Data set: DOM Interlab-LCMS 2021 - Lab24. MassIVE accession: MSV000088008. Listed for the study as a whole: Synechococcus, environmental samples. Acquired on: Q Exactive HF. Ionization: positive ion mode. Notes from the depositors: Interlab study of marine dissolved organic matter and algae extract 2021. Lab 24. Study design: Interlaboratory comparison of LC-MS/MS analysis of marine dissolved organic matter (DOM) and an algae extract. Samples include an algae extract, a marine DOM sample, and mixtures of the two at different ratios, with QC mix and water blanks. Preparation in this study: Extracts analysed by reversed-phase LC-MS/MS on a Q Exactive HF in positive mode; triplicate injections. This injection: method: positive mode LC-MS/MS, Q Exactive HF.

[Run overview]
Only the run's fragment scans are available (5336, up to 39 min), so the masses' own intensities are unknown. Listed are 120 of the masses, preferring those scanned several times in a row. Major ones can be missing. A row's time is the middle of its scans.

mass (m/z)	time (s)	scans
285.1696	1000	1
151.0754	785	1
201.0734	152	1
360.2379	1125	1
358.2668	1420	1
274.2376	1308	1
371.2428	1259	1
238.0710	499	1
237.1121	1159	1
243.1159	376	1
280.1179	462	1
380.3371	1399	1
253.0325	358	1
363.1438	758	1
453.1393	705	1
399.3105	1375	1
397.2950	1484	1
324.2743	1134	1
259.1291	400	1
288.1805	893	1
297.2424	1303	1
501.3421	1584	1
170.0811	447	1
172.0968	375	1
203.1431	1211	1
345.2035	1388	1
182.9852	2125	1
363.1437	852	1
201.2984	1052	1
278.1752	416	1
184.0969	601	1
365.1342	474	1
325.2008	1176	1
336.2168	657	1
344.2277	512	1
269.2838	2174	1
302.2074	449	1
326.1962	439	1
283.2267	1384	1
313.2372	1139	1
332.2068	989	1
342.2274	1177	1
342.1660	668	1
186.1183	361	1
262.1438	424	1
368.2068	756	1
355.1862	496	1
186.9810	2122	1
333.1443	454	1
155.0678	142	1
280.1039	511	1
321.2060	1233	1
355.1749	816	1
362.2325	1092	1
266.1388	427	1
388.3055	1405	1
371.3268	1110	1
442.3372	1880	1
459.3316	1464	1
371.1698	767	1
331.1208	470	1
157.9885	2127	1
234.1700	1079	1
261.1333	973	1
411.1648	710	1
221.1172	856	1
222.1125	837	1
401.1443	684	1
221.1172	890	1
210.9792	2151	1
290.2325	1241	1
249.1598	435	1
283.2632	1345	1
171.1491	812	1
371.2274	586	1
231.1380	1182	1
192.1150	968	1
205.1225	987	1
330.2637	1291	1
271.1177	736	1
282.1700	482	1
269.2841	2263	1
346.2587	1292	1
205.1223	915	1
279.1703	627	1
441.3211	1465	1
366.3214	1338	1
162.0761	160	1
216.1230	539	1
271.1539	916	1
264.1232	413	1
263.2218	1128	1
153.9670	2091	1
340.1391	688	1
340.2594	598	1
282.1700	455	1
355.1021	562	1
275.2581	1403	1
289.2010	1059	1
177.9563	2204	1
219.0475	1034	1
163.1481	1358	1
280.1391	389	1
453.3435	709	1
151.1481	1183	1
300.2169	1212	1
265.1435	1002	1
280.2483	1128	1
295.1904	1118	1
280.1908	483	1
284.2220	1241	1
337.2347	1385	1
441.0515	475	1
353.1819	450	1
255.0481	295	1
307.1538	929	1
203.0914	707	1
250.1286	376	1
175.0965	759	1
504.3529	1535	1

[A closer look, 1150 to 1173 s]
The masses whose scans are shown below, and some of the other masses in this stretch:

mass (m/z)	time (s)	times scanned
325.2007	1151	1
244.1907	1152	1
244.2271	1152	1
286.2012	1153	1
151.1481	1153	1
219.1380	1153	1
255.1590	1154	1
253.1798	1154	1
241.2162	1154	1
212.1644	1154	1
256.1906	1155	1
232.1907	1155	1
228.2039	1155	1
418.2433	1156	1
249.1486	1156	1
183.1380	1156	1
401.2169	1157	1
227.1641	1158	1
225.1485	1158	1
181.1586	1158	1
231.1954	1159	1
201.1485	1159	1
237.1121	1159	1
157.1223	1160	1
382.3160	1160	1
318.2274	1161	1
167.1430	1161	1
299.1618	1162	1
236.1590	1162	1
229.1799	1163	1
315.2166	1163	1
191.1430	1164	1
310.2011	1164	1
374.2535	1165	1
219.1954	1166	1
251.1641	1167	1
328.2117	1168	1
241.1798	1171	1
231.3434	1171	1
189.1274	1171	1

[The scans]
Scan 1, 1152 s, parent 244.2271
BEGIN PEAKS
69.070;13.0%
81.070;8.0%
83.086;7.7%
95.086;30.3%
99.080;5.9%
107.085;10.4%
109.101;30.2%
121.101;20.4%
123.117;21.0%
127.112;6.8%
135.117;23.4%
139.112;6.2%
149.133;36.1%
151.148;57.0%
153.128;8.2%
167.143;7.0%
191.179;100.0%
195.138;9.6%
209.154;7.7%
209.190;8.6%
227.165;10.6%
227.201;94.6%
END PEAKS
The ion is C14H30NO2+. Confidence 1.00.
Annotated peaks: 227.201 C14H27O2+ loss of NH3 | 209.190 C14H25O+ loss of H2O + NH3 | 191.179 C14H23+ loss of 2 H2O + NH3 | 167.143 C11H19O+ | 151.148 C11H19+ | 149.133 C11H17+ | 127.112 C8H15O+ | 123.117 C9H15+ | 121.101 C9H13+ | 109.101 C8H13+ | 107.085 C8H11+ | 99.080 C6H11O+ | 95.086 C7H11+ | 83.086 C6H11+ | 81.070 C6H9+ | 69.070 C5H9+

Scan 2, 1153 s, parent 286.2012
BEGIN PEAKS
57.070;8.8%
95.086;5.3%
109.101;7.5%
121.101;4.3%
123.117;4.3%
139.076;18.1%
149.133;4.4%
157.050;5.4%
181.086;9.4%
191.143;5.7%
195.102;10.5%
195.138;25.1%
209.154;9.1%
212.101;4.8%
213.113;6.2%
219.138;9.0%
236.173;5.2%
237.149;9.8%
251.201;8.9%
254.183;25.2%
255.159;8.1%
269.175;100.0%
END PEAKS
Ion C15H28NO4+, likely [M+NH4]+ of C15H24O4; structure open. Confidence 0.98.
Annotated peaks: 269.175 C15H25O4+ loss of NH3 | 255.159 C14H23O4+ loss of CH5N | 237.149 C14H21O3+ | 219.138 C14H19O2+ | 213.113 C11H17O4+ loss of C4H11N | 209.154 C13H21O2+ loss of C2H7NO2 | 195.138 C12H19O2+ loss of C3H9NO2 | 191.143 C13H19O+ | 157.050 C7H9O4+ | 149.133 C11H17+ | 139.076 C8H11O2+ | 123.117 C9H15+ | 121.101 C9H13+ | 109.101 C8H13+ | 95.086 C7H11+ | 57.070 C4H9+

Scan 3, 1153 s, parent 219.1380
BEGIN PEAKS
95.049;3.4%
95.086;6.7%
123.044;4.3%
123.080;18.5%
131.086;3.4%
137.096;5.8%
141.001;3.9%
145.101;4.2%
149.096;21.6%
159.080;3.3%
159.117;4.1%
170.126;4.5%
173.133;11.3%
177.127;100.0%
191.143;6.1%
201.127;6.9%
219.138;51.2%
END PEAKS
The ion is C14H19O2+. Confidence 1.00.
Annotated peaks: 219.138 precursor | 201.127 C14H17O+ loss of H2O | 191.143 C13H19O+ loss of CO | 177.127 C12H17O+ loss of C2H2O | 173.133 C13H17+ loss of CH2O2 | 159.117 C12H15+ loss of C2H4O2 | 149.096 C10H13O+ loss of C4H6O | 145.101 C11H13+ loss of C3H6O2 | 137.096 C9H13O+ loss of C5H6O | 123.080 C8H11O+ loss of C6H8O | 123.044 C7H7O2+ loss of C7H12 | 95.086 C7H11+

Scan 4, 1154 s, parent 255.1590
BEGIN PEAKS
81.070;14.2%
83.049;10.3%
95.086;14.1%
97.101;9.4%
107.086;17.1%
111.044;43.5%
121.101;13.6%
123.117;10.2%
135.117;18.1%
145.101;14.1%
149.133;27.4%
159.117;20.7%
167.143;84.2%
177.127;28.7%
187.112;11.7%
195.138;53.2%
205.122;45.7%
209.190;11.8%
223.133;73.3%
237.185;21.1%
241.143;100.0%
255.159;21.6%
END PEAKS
The ion is C14H23O4+. Confidence 1.00.
Annotated peaks: 255.159 precursor | 241.143 C13H21O4+ loss of CH2 | 223.133 C13H19O3+ loss of CH4O | 205.122 C13H17O2+ | 195.138 C12H19O2+ loss of C2H4O2 | 187.112 C13H15O+ | 177.127 C12H17O+ loss of C2H6O3 | 167.143 C11H19O+ loss of C3H4O3 | 159.117 C12H15+ | 149.133 C11H17+ | 145.101 C11H13+ | 135.117 C10H15+ | 123.117 C9H15+ | 121.101 C9H13+ | 111.044 C6H7O2+ | 107.086 C8H11+ | 97.101 C7H13+ | 95.086 C7H11+ | 83.049 C5H7O+ | 81.070 C6H9+

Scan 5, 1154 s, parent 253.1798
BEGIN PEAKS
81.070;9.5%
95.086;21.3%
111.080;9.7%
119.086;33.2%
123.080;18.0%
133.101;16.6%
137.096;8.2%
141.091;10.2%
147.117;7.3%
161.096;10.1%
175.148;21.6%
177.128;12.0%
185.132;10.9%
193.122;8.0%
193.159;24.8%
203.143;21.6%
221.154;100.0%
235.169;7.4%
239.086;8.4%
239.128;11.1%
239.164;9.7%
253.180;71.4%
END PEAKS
The ion is C15H25O3+. Confidence 1.00.
Annotated peaks: 253.180 precursor | 239.164 C14H23O3+ loss of CH2 | 235.169 C15H23O2+ loss of H2O | 221.154 C14H21O2+ loss of CH4O | 203.143 C14H19O+ | 193.159 C13H21O+ loss of C2H4O2 | 193.122 C12H17O2+ loss of C3H8O | 185.132 C14H17+ | 177.128 C12H17O+ loss of C3H8O2 | 175.148 C13H19+ loss of C2H6O3 | 147.117 C11H15+ | 141.091 C8H13O2+ | 137.096 C9H13O+ | 133.101 C10H13+ | 123.080 C8H11O+ | 119.086 C9H11+ | 111.080 C7H11O+ | 95.086 C7H11+ | 81.070 C6H9+

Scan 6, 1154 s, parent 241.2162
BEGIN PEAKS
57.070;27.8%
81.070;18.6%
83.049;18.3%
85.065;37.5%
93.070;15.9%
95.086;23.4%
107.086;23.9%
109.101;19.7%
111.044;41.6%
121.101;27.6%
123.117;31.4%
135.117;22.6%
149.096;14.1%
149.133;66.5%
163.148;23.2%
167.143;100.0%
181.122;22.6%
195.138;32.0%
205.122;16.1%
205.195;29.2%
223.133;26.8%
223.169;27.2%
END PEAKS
Ion C15H29O2+, likely [M+H]+ of C15H28O2; structure open. Confidence 0.95.
Annotated peaks: 205.195 C15H25+ loss of 2 H2O | 167.143 C11H19O+ loss of C4H10O | 163.148 C12H19+ | 123.117 C9H15+ | 121.101 C9H13+ | 109.101 C8H13+ | 107.086 C8H11+ | 95.086 C7H11+ | 93.070 C7H9+ | 85.065 C5H9O+ | 83.049 C5H7O+ | 81.070 C6H9+ | 57.070 C4H9+

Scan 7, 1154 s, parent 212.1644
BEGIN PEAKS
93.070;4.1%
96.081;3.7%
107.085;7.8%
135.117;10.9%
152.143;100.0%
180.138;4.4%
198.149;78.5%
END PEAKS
The ion is C12H22NO2+. Confidence 1.00.
Annotated peaks: 198.149 C11H20NO2+ loss of CH2 | 180.138 C11H18NO+ loss of CH4O | 152.143 C10H18N+ loss of C2H4O2 | 135.117 C10H15+ loss of C2H7NO2 | 107.085 C8H11+ | 93.070 C7H9+

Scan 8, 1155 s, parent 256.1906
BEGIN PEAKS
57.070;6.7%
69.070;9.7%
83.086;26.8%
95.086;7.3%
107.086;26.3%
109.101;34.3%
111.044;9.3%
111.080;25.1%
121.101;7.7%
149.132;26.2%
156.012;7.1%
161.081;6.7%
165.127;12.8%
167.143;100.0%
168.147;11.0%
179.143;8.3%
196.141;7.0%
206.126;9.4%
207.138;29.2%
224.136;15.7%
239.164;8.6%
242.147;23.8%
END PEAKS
Ion C14H26NO3+, likely [M+NH4]+ of C14H22O3; structure open. Confidence 0.90.
Annotated peaks: 239.164 C14H23O3+ loss of NH3 | 207.138 C13H19O2+ | 179.143 C12H19O+ loss of C2H7NO2 | 167.143 C11H19O+ loss of C3H7NO2 | 165.127 C11H17O+ loss of C3H9NO2 | 149.132 C11H17+ | 121.101 C9H13+ | 111.080 C7H11O+ | 111.044 C6H7O2+ | 109.101 C8H13+ | 107.086 C8H11+ | 95.086 C7H11+ | 83.086 C6H11+ | 69.070 C5H9+ | 57.070 C4H9+

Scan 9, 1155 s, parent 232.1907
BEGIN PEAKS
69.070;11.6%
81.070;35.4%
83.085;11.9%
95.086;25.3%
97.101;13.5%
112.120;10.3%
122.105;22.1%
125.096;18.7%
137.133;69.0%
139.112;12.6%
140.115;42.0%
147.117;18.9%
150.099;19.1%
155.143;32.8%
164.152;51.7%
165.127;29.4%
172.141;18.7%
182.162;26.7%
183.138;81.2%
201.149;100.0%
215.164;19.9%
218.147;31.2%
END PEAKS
Ion C12H26NO3+, likely [M+NH4]+ of C12H22O3; structure open. Confidence 0.93. Class: Fatty Acyls.
Annotated peaks: 215.164 C12H23O3+ loss of NH3 | 201.149 C11H21O3+ loss of CH5N | 183.138 C11H19O2+ | 165.127 C11H17O+ | 155.143 C10H19O+ loss of C2H7NO2 | 147.117 C11H15+ | 139.112 C9H15O+ | 137.133 C10H17+ | 125.096 C8H13O+ | 97.101 C7H13+ | 95.086 C7H11+ | 83.085 C6H11+ | 81.070 C6H9+ | 69.070 C5H9+

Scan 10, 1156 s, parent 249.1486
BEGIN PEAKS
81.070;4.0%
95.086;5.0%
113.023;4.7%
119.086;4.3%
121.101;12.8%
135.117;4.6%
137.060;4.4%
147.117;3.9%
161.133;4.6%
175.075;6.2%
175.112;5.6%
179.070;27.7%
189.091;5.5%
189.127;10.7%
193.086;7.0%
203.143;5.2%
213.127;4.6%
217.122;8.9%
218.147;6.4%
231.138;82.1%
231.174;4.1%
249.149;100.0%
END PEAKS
Ion C15H21O3+, likely [M+H]+ of C15H20O3; structure open. Confidence 0.75.
Annotated peaks: 249.149 precursor | 231.138 C15H19O2+ loss of H2O | 217.122 C14H17O2+ loss of CH4O | 213.127 C15H17O+ loss of 2 H2O | 203.143 C14H19O+ loss of CH2O2 | 193.086 C11H13O3+ loss of C4H8 | 189.127 C13H17O+ loss of C2H4O2 | 189.091 C12H13O2+ loss of C3H8O | 179.070 C10H11O3+ loss of C5H10 | 175.112 C12H15O+ loss of C3H6O2 | 175.075 C11H11O2+ loss of C4H10O | 161.133 C12H17+ loss of C3H4O3 | 147.117 C11H15+ | 137.060 C8H9O2+ | 135.117 C10H15+ | 121.101 C9H13+ | 119.086 C9H11+ | 113.023 C5H5O3+ | 95.086 C7H11+ | 81.070 C6H9+

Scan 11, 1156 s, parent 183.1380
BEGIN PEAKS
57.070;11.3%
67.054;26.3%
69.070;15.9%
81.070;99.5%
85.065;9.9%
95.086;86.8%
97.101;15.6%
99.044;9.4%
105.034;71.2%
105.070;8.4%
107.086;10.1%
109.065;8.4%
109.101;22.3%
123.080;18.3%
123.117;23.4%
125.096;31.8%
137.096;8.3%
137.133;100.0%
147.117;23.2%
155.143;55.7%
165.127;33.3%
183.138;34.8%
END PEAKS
The ion is C11H19O2+. Confidence 1.00.
Annotated peaks: 183.138 precursor | 165.127 C11H17O+ loss of H2O | 155.143 C10H19O+ loss of CO | 147.117 C11H15+ loss of 2 H2O | 137.133 C10H17+ loss of CH2O2 | 137.096 C9H13O+ loss of C2H6O | 125.096 C8H13O+ loss of C3H6O | 123.117 C9H15+ loss of C2H4O2 | 123.080 C8H11O+ loss of C3H8O | 109.101 C8H13+ loss of C3H6O2 | 109.065 C7H9O+ loss of C4H10O | 107.086 C8H11+ loss of C3H8O2 | 105.070 C8H9+ | 99.044 C5H7O2+ loss of C6H12 | 97.101 C7H13+ loss of C4H6O2 | 95.086 C7H11+ loss of C4H8O2 | 85.065 C5H9O+ loss of C6H10O | 81.070 C6H9+ | 69.070 C5H9+ | 67.054 C5H7+ | 57.070 C4H9+

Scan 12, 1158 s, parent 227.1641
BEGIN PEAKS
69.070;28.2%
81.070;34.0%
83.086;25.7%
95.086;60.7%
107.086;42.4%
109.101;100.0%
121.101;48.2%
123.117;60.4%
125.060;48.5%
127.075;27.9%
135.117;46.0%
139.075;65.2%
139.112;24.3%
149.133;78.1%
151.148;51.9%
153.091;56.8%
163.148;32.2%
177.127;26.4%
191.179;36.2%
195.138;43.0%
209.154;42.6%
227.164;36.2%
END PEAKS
Ion C13H23O3+, likely [M+H]+ of C13H22O3; structure open. Confidence 0.81.
Annotated peaks: 227.164 precursor | 209.154 C13H21O2+ loss of H2O | 195.138 C12H19O2+ loss of CH4O | 177.127 C12H17O+ | 163.148 C12H19+ loss of CH2O2 + H2O | 153.091 C9H13O2+ loss of C4H10O | 151.148 C11H19+ loss of C2H4O3 | 149.133 C11H17+ loss of C2H6O3 | 139.112 C9H15O+ loss of C4H8O2 | 139.075 C8H11O2+ loss of C5H12O | 135.117 C10H15+ loss of C3H8O3 | 127.075 C7H11O2+ | 125.060 C7H9O2+ | 123.117 C9H15+ | 121.101 C9H13+ | 109.101 C8H13+ | 107.086 C8H11+ | 95.086 C7H11+ | 83.086 C6H11+ | 81.070 C6H9+ | 69.070 C5H9+

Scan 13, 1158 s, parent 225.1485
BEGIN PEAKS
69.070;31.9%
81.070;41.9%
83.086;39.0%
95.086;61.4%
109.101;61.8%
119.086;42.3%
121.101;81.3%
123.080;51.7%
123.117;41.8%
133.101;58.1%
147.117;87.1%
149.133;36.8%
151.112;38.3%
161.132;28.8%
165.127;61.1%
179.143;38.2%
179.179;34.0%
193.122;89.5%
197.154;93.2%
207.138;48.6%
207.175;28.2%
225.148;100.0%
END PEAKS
The ion is C13H21O3+. Confidence 1.00.
Annotated peaks: 225.148 precursor | 207.138 C13H19O2+ loss of H2O | 197.154 C12H21O2+ loss of CO | 193.122 C12H17O2+ loss of CH4O | 179.143 C12H19O+ loss of CH2O2 | 165.127 C11H17O+ loss of C2H4O2 | 161.132 C12H17+ loss of CH2O2 + H2O | 151.112 C10H15O+ loss of C3H6O2 | 149.133 C11H17+ loss of C2H4O3 | 147.117 C11H15+ loss of C2H6O3 | 133.101 C10H13+ loss of C3H8O3 | 123.117 C9H15+ | 123.080 C8H11O+ | 121.101 C9H13+ | 119.086 C9H11+ | 109.101 C8H13+ | 95.086 C7H11+ | 83.086 C6H11+ | 81.070 C6H9+ | 69.070 C5H9+

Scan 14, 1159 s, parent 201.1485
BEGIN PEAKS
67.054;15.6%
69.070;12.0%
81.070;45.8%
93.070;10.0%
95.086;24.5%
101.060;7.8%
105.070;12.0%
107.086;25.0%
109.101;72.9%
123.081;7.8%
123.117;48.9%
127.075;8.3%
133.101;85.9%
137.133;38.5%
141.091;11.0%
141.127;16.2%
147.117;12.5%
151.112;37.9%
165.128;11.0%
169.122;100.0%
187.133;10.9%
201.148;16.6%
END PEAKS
The ion is C11H21O3+. Confidence 1.00.
Annotated peaks: 201.148 precursor | 187.133 C10H19O3+ loss of CH2 | 169.122 C10H17O2+ loss of CH4O | 165.128 C11H17O+ loss of 2 H2O | 151.112 C10H15O+ | 147.117 C11H15+ loss of 3 H2O | 141.127 C9H17O+ loss of C2H4O2 | 141.091 C8H13O2+ loss of C3H8O | 137.133 C10H17+ loss of CH2O2 + H2O | 133.101 C10H13+ | 127.075 C7H11O2+ loss of C4H10O | 123.117 C9H15+ loss of C2H6O3 | 123.081 C8H11O+ | 109.101 C8H13+ loss of C3H8O3 | 107.086 C8H11+ | 105.070 C8H9+ | 101.060 C5H9O2+ | 95.086 C7H11+ | 93.070 C7H9+ | 81.070 C6H9+ | 69.070 C5H9+ | 67.054 C5H7+

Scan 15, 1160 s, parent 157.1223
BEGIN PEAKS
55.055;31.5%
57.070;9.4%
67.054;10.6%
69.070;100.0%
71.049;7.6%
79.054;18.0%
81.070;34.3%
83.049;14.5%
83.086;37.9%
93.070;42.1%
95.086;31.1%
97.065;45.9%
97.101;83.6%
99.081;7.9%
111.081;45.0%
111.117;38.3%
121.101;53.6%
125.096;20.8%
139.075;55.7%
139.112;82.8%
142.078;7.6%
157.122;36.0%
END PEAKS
The ion is C9H17O2+. Confidence 1.00. Class: Lactones.
Annotated peaks: 157.122 precursor | 139.112 C9H15O+ loss of H2O | 125.096 C8H13O+ loss of CH4O | 121.101 C9H13+ loss of 2 H2O | 111.117 C8H15+ loss of CH2O2 | 111.081 C7H11O+ loss of C2H6O | 99.081 C6H11O+ loss of C3H6O | 97.101 C7H13+ loss of C2H4O2 | 97.065 C6H9O+ loss of C3H8O | 95.086 C7H11+ loss of C2H6O2 | 93.070 C7H9+ | 83.086 C6H11+ loss of C3H6O2 | 83.049 C5H7O+ loss of C4H10O | 81.070 C6H9+ loss of C3H8O2 | 79.054 C6H7+ | 71.049 C4H7O+ loss of C5H10O | 69.070 C5H9+ loss of C4H8O2 | 67.054 C5H7+ loss of C4H10O2 | 57.070 C4H9+ | 55.055 C4H7+

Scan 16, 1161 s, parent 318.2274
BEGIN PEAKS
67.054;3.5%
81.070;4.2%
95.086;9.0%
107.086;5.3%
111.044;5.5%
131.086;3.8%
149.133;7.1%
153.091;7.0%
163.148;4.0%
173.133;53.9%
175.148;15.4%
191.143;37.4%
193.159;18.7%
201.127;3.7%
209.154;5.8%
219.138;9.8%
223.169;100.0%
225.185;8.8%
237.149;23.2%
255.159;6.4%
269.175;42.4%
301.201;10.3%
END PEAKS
The ion is C16H32NO5+. Confidence 1.00.
Annotated peaks: 301.201 C16H29O5+ loss of NH3 | 269.175 C15H25O4+ | 255.159 C14H23O4+ | 237.149 C14H21O3+ | 225.185 C14H25O2+ loss of C2H7NO3 | 223.169 C14H23O2+ | 219.138 C14H19O2+ | 209.154 C13H21O2+ | 193.159 C13H21O+ | 191.143 C13H19O+ | 175.148 C13H19+ | 173.133 C13H17+ | 163.148 C12H19+ | 153.091 C9H13O2+ | 149.133 C11H17+ | 111.044 C6H7O2+ | 107.086 C8H11+ | 95.086 C7H11+ | 81.070 C6H9+

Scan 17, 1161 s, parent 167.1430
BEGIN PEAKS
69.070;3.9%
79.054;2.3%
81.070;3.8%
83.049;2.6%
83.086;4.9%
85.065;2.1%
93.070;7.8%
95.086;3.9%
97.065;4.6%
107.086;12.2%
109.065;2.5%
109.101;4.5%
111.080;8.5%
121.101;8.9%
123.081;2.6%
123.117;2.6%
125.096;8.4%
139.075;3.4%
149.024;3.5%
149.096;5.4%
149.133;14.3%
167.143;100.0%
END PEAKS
The ion is C11H19O+. Confidence 1.00.
Annotated peaks: 167.143 precursor | 149.133 C11H17+ loss of H2O | 125.096 C8H13O+ loss of C3H6 | 123.117 C9H15+ loss of C2H4O | 123.081 C8H11O+ loss of C3H8 | 121.101 C9H13+ loss of C2H6O | 111.080 C7H11O+ loss of C4H8 | 109.101 C8H13+ loss of C3H6O | 109.065 C7H9O+ loss of C4H10 | 107.086 C8H11+ loss of C3H8O | 97.065 C6H9O+ loss of C5H10 | 95.086 C7H11+ loss of C4H8O | 93.070 C7H9+ loss of C4H10O | 85.065 C5H9O+ loss of C6H10 | 83.086 C6H11+ loss of C5H8O | 83.049 C5H7O+ loss of C6H12 | 81.070 C6H9+ loss of C5H10O | 79.054 C6H7+ loss of C5H12O | 69.070 C5H9+ loss of C6H10O

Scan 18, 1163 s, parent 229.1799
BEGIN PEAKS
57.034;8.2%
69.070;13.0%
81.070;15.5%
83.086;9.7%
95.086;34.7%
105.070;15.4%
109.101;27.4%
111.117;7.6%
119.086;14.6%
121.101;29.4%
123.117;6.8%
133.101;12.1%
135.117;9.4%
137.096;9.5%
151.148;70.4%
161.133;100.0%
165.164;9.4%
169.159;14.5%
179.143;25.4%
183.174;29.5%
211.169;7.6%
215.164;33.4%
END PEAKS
The ion is C13H25O3+. Confidence 1.00.
Annotated peaks: 215.164 C12H23O3+ loss of CH2 | 211.169 C13H23O2+ loss of H2O | 183.174 C12H23O+ loss of CH2O2 | 179.143 C12H19O+ | 169.159 C11H21O+ loss of C2H4O2 | 165.164 C12H21+ loss of CH2O2 + H2O | 161.133 C12H17+ | 151.148 C11H19+ loss of C2H6O3 | 135.117 C10H15+ | 133.101 C10H13+ | 123.117 C9H15+ | 121.101 C9H13+ | 119.086 C9H11+ | 111.117 C8H15+ | 109.101 C8H13+ | 105.070 C8H9+ | 95.086 C7H11+ | 83.086 C6H11+ | 81.070 C6H9+ | 69.070 C5H9+ | 57.034 C3H5O+

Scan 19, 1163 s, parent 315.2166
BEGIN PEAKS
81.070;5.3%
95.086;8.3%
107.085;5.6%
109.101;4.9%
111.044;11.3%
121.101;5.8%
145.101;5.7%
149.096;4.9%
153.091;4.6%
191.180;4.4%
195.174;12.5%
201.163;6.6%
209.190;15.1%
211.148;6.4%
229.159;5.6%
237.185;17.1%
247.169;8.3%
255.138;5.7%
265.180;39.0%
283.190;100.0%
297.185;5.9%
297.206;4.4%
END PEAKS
Ion C17H31O5+, likely [M+H]+ of C17H30O5; structure open. Confidence 0.95.
Annotated peaks: 297.206 C17H29O4+ loss of H2O | 283.190 C16H27O4+ loss of CH4O | 265.180 C16H25O3+ | 247.169 C16H23O2+ | 237.185 C15H25O2+ loss of C2H6O3 | 229.159 C16H21O+ | 211.148 C16H19+ | 209.190 C14H25O+ | 201.163 C15H21+ | 195.174 C13H23O+ | 191.180 C14H23+ | 153.091 C9H13O2+ | 149.096 C10H13O+ | 145.101 C11H13+ | 121.101 C9H13+ | 111.044 C6H7O2+ | 109.101 C8H13+ | 107.085 C8H11+ | 95.086 C7H11+ | 81.070 C6H9+

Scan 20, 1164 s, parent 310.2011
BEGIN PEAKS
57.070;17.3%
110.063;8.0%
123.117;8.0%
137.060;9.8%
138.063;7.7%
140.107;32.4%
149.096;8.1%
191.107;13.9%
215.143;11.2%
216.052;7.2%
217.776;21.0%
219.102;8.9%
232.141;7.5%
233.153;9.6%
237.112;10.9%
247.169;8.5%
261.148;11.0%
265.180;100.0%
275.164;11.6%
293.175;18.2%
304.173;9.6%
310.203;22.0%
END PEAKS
The ion is C17H28NO4+. Confidence 0.99.
Annotated peaks: 310.203 precursor | 293.175 C17H25O4+ loss of NH3 | 275.164 C17H23O3+ loss of H2O + NH3 | 265.180 C16H25O3+ loss of CH3NO | 261.148 C16H21O3+ | 247.169 C16H23O2+ loss of CH5NO2 | 237.112 C13H17O4+ loss of C4H11N | 233.153 C15H21O2+ loss of C2H7NO2 | 215.143 C15H19O+ | 191.107 C12H15O2+ | 149.096 C10H13O+ | 137.060 C8H9O2+ | 123.117 C9H15+ | 57.070 C4H9+

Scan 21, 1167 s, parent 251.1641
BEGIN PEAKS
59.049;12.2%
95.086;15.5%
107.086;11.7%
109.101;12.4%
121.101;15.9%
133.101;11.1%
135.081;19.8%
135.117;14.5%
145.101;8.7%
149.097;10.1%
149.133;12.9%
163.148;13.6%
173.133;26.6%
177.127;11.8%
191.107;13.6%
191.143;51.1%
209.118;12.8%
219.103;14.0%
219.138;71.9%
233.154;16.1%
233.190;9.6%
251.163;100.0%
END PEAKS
Level 3: related to the [M+H]+ ion of Methyl jasmonate, CCC=CCC1C(=O)CCC1CC(=O)OC, with +C2H2 (+26.0157 Da). Formula C15H22O3, [M+H]+. The scaffold is a hypothesis.
Annotated peaks: 251.163 precursor | 233.154 C15H21O2+ loss of H2O | 219.138 C14H19O2+ loss of CH4O | 191.143 C13H19O+ loss of C2H4O2 | 191.107 C12H15O2+ loss of C3H8O | 177.127 C12H17O+ loss of C3H6O2 | 173.133 C13H17+ loss of C2H6O3 | 149.133 C11H17+ | 149.097 C10H13O+ | 145.101 C11H13+ | 135.117 C10H15+ | 135.081 C9H11O+ | 133.101 C10H13+ | 121.101 C9H13+ | 109.101 C8H13+ | 107.086 C8H11+ | 95.086 C7H11+

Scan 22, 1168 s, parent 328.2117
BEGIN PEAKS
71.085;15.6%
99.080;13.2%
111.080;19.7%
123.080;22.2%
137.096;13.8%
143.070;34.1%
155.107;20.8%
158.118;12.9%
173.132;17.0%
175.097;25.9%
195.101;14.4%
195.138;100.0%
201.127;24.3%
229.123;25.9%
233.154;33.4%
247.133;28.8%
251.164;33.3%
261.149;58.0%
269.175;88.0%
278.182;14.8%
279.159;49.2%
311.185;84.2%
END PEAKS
The ion is C17H30NO5+. Confidence 0.97.
Annotated peaks: 311.185 C17H27O5+ loss of NH3 | 279.159 C16H23O4+ | 269.175 C15H25O4+ loss of C2H5NO | 261.149 C16H21O3+ | 251.164 C15H23O3+ loss of C2H7NO2 | 247.133 C15H19O3+ | 233.154 C15H21O2+ | 229.123 C15H17O2+ | 201.127 C14H17O+ | 195.138 C12H19O2+ | 195.101 C11H15O3+ | 175.097 C8H15O4+ | 173.132 C13H17+ | 158.118 C8H16NO2+ | 155.107 C9H15O2+ | 143.070 C7H11O3+ | 137.096 C9H13O+ | 123.080 C8H11O+ | 111.080 C7H11O+ | 99.080 C6H11O+ | 71.085 C5H11+

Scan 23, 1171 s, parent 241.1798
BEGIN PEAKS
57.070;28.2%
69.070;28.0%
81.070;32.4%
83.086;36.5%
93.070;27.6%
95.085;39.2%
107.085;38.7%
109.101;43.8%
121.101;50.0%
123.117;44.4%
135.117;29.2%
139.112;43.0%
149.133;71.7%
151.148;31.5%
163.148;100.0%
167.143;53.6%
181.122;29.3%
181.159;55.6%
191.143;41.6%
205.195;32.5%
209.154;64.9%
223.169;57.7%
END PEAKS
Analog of Methyl jasmonate (CCC=CCC1C(=O)CCC1CC(=O)OC); mass difference +16.0313, +CH4. Likely C14H24O3, observed as [M+H]+. The link is tentative.
Annotated peaks: 223.169 C14H23O2+ loss of H2O | 209.154 C13H21O2+ loss of CH4O | 191.143 C13H19O+ | 181.159 C12H21O+ loss of C2H4O2 | 181.122 C11H17O2+ loss of C3H8O | 167.143 C11H19O+ loss of C3H6O2 | 163.148 C12H19+ loss of C2H6O3 | 149.133 C11H17+ loss of C3H8O3 | 139.112 C9H15O+ | 135.117 C10H15+ | 123.117 C9H15+ | 121.101 C9H13+ | 109.101 C8H13+ | 107.085 C8H11+ | 95.085 C7H11+ | 93.070 C7H9+ | 83.086 C6H11+ | 81.070 C6H9+ | 69.070 C5H9+ | 57.070 C4H9+

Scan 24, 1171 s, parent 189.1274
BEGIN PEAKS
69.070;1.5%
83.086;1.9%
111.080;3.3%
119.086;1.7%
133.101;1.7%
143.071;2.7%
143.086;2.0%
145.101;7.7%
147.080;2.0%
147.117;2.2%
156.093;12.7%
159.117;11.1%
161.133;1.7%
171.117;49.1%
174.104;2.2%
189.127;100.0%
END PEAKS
The ion is C13H17O+. Confidence 1.00.
Annotated peaks: 189.127 precursor | 171.117 C13H15+ loss of H2O | 159.117 C12H15+ loss of CH2O | 156.093 C12H12+• | 147.117 C11H15+ loss of C2H2O | 147.080 C10H11O+ loss of C3H6 | 145.101 C11H13+ loss of C2H4O | 143.086 C11H11+ loss of C2H6O | 111.080 C7H11O+ loss of C6H6

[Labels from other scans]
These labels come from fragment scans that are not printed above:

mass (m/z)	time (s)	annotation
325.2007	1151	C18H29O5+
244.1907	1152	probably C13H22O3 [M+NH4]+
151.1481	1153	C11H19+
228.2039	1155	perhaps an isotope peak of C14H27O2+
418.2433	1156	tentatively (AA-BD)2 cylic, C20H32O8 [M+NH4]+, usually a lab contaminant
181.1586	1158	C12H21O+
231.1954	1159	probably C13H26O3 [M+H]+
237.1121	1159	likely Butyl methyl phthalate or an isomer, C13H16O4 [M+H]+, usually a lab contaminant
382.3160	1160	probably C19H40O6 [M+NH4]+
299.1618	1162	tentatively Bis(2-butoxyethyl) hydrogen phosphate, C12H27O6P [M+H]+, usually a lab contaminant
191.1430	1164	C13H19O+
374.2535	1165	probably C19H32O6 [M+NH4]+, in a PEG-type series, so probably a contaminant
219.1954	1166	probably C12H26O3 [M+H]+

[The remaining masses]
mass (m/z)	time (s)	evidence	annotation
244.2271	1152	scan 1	C14H30NO2+
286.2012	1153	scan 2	probably C15H24O4 [M+NH4]+, in a PEG-type series, so probably a contaminant
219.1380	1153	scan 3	C14H19O2+
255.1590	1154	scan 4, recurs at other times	C14H23O4+ (perhaps background, or a peak's tail)
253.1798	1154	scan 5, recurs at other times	C15H25O3+ (perhaps background, or a peak's tail)
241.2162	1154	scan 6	probably C15H28O2 [M+H]+
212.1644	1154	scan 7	C12H22NO2+, in a PEG-type series, so probably a contaminant
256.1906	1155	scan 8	probably C14H22O3 [M+NH4]+, in a PEG-type series, so probably a contaminant
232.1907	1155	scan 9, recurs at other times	probably C12H22O3 [M+NH4]+ (perhaps background, or a peak's tail)
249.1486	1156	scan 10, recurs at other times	probably C15H20O3 [M+H]+ (perhaps background, or a peak's tail)
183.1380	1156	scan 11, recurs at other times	C11H19O2+ (perhaps background, or a peak's tail)
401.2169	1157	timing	probably [M+H]+ of the molecule that gives 418.2433 (tentatively (AA-BD)2 cylic), usually a lab contaminant
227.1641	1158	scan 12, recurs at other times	probably C13H22O3 [M+H]+ (perhaps background, or a peak's tail)
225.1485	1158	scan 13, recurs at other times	C13H21O3+ (perhaps background, or a peak's tail)
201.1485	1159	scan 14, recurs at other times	C11H21O3+ (perhaps background, or a peak's tail)
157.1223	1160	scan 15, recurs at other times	C9H17O2+ (perhaps background, or a peak's tail)
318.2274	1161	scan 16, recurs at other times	C16H32NO5+ (perhaps background, or a peak's tail)
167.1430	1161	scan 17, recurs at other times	C11H19O+ (perhaps background, or a peak's tail)
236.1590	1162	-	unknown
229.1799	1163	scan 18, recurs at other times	C13H25O3+ (perhaps background, or a peak's tail)
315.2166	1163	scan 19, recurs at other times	probably C17H30O5 [M+H]+ (perhaps background, or a peak's tail)
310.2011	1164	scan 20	C17H28NO4+
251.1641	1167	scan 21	probably C15H22O3 [M+H]+
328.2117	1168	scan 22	C17H30NO5+
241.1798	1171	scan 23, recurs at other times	probably C14H24O3 [M+H]+ (perhaps background, or a peak's tail)
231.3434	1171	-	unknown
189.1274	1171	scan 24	C13H17O+

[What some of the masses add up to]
- At 1156 s, 2 masses probably come from one molecule, tentatively (AA-BD)2 cylic (C20H32O8), usually a lab contaminant: 418.2433 [M+NH4]+ and 401.2169 [M+H]+.